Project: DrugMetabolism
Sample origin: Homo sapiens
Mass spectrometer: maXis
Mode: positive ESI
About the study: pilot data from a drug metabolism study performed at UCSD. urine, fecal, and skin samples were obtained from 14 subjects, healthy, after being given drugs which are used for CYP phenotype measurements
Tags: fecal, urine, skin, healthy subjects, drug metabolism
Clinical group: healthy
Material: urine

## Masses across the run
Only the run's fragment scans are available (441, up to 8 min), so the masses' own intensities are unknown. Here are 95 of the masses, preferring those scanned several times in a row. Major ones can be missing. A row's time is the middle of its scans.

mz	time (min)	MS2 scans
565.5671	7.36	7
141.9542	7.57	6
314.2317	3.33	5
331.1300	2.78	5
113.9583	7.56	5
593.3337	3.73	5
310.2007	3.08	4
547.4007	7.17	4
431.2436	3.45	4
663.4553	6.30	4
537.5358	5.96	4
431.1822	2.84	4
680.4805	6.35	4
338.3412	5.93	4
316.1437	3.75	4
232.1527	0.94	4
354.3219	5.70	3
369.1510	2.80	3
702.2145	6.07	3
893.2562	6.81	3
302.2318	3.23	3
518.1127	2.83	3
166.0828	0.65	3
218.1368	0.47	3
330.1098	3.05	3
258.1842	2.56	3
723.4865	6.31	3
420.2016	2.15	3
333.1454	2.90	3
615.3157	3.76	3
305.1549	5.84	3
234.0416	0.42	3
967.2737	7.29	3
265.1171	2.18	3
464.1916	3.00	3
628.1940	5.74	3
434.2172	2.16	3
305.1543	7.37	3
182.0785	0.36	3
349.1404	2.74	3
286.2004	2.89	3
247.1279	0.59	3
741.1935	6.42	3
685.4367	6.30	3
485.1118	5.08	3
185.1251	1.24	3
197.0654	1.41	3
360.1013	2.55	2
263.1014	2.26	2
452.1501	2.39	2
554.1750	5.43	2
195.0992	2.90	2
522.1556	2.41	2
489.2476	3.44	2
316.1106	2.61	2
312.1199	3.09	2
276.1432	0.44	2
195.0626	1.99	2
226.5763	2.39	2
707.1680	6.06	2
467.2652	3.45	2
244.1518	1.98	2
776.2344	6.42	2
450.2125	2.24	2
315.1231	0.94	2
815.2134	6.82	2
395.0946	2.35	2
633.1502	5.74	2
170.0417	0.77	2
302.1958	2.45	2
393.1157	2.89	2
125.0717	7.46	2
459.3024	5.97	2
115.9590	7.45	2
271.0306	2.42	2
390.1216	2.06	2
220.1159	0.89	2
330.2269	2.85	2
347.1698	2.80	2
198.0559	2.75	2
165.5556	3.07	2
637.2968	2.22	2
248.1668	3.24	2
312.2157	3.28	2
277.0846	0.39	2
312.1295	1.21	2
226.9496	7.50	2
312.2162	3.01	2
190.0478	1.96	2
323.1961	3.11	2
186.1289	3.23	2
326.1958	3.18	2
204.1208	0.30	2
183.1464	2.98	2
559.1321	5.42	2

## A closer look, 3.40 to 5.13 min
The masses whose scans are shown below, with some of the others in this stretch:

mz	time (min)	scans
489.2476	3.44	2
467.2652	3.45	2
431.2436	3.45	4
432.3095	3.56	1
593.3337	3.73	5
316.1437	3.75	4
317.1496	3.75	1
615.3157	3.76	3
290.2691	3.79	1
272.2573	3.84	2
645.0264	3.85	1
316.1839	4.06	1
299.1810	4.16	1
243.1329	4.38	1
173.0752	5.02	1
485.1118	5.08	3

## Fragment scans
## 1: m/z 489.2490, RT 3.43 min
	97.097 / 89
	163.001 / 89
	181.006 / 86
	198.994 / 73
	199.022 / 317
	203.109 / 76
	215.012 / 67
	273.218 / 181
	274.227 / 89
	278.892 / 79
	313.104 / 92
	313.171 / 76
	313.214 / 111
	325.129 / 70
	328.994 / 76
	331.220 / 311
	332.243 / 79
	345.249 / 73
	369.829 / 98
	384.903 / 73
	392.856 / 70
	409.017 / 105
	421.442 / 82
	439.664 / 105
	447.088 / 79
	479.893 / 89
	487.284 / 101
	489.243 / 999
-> Ion formula probably C25H38NaO8+. This scan alone may not settle the call.

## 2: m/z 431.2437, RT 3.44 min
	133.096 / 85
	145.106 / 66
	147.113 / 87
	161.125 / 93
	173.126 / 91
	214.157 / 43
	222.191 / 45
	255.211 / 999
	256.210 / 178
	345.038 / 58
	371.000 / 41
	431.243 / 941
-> Ion formula C25H35O6+; adduct and structure open. (p = 0.96). Class: Steroids and steroid derivatives. This scan alone may not settle the call.
Assigned peaks:
  255.211 C19H27+
  431.243 precursor

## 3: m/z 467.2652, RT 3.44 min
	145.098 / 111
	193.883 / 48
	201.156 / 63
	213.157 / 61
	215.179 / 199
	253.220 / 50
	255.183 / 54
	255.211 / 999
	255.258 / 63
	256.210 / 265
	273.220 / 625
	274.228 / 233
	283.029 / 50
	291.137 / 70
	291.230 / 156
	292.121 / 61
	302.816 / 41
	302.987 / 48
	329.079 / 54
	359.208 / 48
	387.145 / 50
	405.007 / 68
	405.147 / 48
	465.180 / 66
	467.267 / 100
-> Tentatively Androsterone glucuronide, CC12CCC3C(CCC4CC(OC5OC(C(=O)O)C(O)C(O)C5O)CCC43C)C1CCC2=O or a related isomer (C25H38O8, [M+H]+). This ion alone may not settle the call. (p = 0.52).
Assigned peaks:
  215.179 C16H23+
  255.211 C19H27+
  273.220 C19H29O+
  291.230 C19H31O2+
  359.208 C18H31O7+
  467.267 precursor

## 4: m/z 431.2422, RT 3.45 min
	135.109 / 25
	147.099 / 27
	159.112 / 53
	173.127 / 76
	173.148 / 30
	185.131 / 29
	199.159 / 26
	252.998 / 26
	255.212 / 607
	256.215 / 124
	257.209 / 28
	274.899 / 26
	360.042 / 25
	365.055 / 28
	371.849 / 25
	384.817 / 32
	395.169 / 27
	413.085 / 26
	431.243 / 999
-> Ion formula probably C25H35O6+. (p = 0.54).
Assigned peaks:
  185.131 C14H17+
  255.212 C19H27+
  257.209 C15H29O3+
  431.243 precursor

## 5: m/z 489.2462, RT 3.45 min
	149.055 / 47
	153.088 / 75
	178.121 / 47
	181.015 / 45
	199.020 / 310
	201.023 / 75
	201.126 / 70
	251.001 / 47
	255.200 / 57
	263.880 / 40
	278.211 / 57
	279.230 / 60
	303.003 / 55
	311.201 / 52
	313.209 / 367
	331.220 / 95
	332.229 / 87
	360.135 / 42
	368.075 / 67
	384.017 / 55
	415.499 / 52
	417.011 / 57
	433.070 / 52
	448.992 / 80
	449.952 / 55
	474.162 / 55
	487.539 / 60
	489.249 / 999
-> Comes out with scan 3, and the two masses fit one molecule, C25H38O8, as [M+H]+ there and [M+Na]+ here. Tentatively Androsterone glucuronide, CC12CCC3C(CCC4CC(OC5OC(C(=O)O)C(O)C(O)C5O)CCC43C)C1CCC2=O or a related isomer (C25H38O8, [M+Na]+). (p = 0.58).
Assigned peaks:
  153.088 C7H14NaO2+
  199.020 C6H8NaO6+
  311.201 C21H27O2+
  313.209 C19H30NaO2+
  331.220 C19H32NaO3+
  489.249 precursor
Candidates for C25H38O8 [M+Na]+, with the chance of each:
  Androsterone glucuronide, CC12CCC3C(CCC4CC(OC5OC(C(=O)O)C(O)C(O)C5O)CCC43C)C1CCC2=O (0.38)
  not listed (0.62)

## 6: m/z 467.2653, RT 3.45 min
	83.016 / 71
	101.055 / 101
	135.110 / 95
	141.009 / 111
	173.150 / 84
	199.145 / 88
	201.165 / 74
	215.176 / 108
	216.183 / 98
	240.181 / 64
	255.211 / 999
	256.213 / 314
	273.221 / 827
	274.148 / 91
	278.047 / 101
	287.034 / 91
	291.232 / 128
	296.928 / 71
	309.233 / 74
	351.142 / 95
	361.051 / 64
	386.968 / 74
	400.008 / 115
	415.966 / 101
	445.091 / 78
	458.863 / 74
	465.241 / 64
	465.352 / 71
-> Tentatively Androsterone glucuronide, CC12CCC3C(CCC4CC(OC5OC(C(=O)O)C(O)C(O)C5O)CCC43C)C1CCC2=O or a related isomer (C25H38O8, [M+H]+). (p = 0.58).
Assigned peaks:
  255.211 C19H27+
  273.221 C19H29O+
  291.232 C19H31O2+
  351.142 C18H23O7+
Candidates for C25H38O8 [M+H]+, with the chance of each:
  Androsterone glucuronide, CC12CCC3C(CCC4CC(OC5OC(C(=O)O)C(O)C(O)C5O)CCC43C)C1CCC2=O (0.38)
  not listed (0.62)

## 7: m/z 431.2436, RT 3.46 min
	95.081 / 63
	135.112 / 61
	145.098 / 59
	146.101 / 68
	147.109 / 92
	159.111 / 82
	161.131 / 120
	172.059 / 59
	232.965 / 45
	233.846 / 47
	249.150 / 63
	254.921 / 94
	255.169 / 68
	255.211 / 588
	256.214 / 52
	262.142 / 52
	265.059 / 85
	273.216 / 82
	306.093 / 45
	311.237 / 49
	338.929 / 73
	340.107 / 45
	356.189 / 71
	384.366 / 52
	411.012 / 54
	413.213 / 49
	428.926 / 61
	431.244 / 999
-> Ion formula probably C25H35O6+.

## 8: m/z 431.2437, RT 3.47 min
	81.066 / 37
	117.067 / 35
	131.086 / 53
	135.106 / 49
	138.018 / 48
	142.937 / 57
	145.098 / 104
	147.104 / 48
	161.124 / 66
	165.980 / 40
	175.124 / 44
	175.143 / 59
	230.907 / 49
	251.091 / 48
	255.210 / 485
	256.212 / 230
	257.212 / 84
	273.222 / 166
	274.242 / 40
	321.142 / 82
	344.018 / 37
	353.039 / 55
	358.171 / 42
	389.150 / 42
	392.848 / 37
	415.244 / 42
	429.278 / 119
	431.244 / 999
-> Ion formula C25H35O6+; adduct and structure open. This scan alone may not settle the call.

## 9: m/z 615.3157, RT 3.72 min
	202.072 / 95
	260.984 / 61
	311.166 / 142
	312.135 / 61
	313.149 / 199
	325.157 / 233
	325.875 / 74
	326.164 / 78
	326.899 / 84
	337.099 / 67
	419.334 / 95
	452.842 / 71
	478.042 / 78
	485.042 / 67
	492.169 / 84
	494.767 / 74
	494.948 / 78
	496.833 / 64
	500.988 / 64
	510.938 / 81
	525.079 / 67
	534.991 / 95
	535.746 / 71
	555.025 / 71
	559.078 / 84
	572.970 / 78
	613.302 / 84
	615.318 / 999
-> Ion formula probably C33H44N4NaO6+.

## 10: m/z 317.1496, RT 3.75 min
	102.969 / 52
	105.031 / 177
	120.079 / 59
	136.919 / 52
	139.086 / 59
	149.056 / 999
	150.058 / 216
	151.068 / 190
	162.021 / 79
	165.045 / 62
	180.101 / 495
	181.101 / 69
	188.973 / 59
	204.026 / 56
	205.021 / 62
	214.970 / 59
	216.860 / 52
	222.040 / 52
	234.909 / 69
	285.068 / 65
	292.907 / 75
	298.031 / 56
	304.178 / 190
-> C17H21N2O4+; most likely C17H20N2O4 as [M+H]+. No structure assigned. This scan alone may not settle the call. (p = 0.76).
Assigned peaks:
  120.079 C8H10N+
  139.086 C7H11N2O+
  149.056 C4H9N2O4+
  180.101 C10H14NO2+
  204.026 C10H6NO4+

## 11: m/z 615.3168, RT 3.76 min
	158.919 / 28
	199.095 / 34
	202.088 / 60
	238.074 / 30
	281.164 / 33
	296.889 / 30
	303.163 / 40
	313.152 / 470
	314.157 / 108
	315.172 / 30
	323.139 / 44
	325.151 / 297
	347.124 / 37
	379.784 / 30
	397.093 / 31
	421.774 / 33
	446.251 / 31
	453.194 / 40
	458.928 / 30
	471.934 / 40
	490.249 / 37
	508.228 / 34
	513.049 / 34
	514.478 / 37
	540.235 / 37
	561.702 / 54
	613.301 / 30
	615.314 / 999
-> Ion formula probably C33H44N4NaO6+. (p = 0.66). Class: Tetrapyrroles and derivatives.
Assigned peaks:
  540.235 C31H35NNaO6+
  615.314 precursor
Candidates for C33H44N4O6 [M+Na]+, with the chance of each:
  Urobilinogen, CCC1=C(C)C(Cc2[nH]c(Cc3[nH]c(CC4NC(=O)C(C)=C4CC)c(C)c3CCC(=O)O)c(CCC(=O)O)c2C)NC1=O (0.47)
  not listed (0.53)

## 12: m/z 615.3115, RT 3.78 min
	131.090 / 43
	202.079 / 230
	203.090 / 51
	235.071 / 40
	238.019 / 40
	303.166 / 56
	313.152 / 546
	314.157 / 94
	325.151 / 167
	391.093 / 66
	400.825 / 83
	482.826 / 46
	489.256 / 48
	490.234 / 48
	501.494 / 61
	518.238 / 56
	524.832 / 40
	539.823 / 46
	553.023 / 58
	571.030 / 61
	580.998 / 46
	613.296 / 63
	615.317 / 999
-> C33H44N4NaO6+; most likely C33H44N4O6 as [M+Na]+. No structure assigned. This ion alone may not settle the call. (p = 0.79).
Assigned peaks:
  202.079 C5H13N3NaO4+
  391.093 C21H15N2O6+
  615.317 precursor

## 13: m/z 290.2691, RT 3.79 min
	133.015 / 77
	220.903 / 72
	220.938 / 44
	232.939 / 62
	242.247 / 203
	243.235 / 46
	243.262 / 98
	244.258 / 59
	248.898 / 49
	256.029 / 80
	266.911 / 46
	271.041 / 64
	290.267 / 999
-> Ion formula probably C16H36NO3+. This scan alone may not settle the call.

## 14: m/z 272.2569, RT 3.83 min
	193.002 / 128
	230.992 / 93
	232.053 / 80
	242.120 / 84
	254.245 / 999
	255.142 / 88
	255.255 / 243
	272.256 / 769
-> Ion formula probably C16H34NO2+. (p = 0.83).
Assigned peaks:
  254.245 C16H32NO+
  272.256 precursor
Candidates for C16H33NO2 [M+H]+, with the chance of each:
  3-dehydrohexadecasphinganine, CCCCCCCCCCCCCC(=O)C(N)CO (0.16)
  N-decyl-5-hydroxyhexanamide, CCCCCCCCCCNC(=O)CCCC(C)O (0.03)
  not listed (0.81)

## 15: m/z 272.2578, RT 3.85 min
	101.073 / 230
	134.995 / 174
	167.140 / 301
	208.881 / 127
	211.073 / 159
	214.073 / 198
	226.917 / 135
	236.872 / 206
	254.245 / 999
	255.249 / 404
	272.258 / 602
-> Ion formula probably C16H34NO2+.

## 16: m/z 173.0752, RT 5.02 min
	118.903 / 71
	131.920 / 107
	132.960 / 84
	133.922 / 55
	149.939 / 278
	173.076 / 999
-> Likely inorganic or metal-containing ion. This scan alone may not settle the call. (p = 0.78)

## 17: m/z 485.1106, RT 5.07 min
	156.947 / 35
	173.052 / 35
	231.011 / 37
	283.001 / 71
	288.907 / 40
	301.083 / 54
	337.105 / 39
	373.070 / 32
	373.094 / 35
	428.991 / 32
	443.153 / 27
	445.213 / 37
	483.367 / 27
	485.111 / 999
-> Ion formula C23H21F3N2NaO3S+; adduct and structure open. This ion alone may not settle the call.

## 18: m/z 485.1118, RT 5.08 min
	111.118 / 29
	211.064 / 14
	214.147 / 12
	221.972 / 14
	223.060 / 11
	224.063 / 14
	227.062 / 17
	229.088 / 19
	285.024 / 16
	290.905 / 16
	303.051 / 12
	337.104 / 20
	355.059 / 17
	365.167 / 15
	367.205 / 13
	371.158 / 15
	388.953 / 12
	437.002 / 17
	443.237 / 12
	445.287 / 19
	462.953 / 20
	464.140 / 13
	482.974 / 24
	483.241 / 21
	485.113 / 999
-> Ion formula probably C23H21F3N2NaO3S+. This ion alone may not settle the call. (p = 0.81).
Assigned peaks:
  111.118 C8H15+
  371.158 C21H21F2N2O2+
  485.113 precursor

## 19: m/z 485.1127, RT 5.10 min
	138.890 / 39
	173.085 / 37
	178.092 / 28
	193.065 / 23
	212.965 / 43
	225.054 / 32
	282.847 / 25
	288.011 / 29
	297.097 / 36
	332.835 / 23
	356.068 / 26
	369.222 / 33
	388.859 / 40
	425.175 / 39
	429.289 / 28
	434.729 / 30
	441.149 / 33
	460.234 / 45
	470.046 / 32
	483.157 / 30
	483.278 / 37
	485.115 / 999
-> Ion formula probably C23H21F3N2NaO3S+. This ion alone may not settle the call.

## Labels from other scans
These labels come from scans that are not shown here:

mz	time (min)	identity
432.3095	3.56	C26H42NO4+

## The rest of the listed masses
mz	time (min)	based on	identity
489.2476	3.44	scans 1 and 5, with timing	probably [M+Na]+ of the molecule that gives 467.2652 (tentatively Androsterone glucuronide or an isomer)
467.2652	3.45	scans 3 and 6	tentatively Androsterone glucuronide or an isomer, C25H38O8 [M+H]+
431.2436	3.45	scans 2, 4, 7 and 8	probably C25H35O6+
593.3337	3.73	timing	probably [M+H]+ of the molecule that gives 615.3157 (C33H44N4O6)
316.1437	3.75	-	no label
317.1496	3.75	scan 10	probably C17H20N2O4 [M+H]+
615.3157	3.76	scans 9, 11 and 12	probably C33H44N4O6 [M+Na]+
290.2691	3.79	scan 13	tentatively C16H36NO3+
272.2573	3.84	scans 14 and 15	tentatively C16H34NO2+
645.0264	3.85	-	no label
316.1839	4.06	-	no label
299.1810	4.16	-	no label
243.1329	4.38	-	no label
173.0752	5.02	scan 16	probably an inorganic or metal-containing ion
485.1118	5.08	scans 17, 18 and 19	probably C23H21F3N2NaO3S+

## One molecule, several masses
- At 3.45 min, 2 masses probably come from one molecule, tentatively Androsterone glucuronide or an isomer (C25H38O8): 467.2652 [M+H]+ and 489.2476 [M+Na]+.
- At 3.76 min, 2 masses probably come from one molecule, C33H44N4O6: 615.3157 [M+Na]+ and 593.3337 [M+H]+.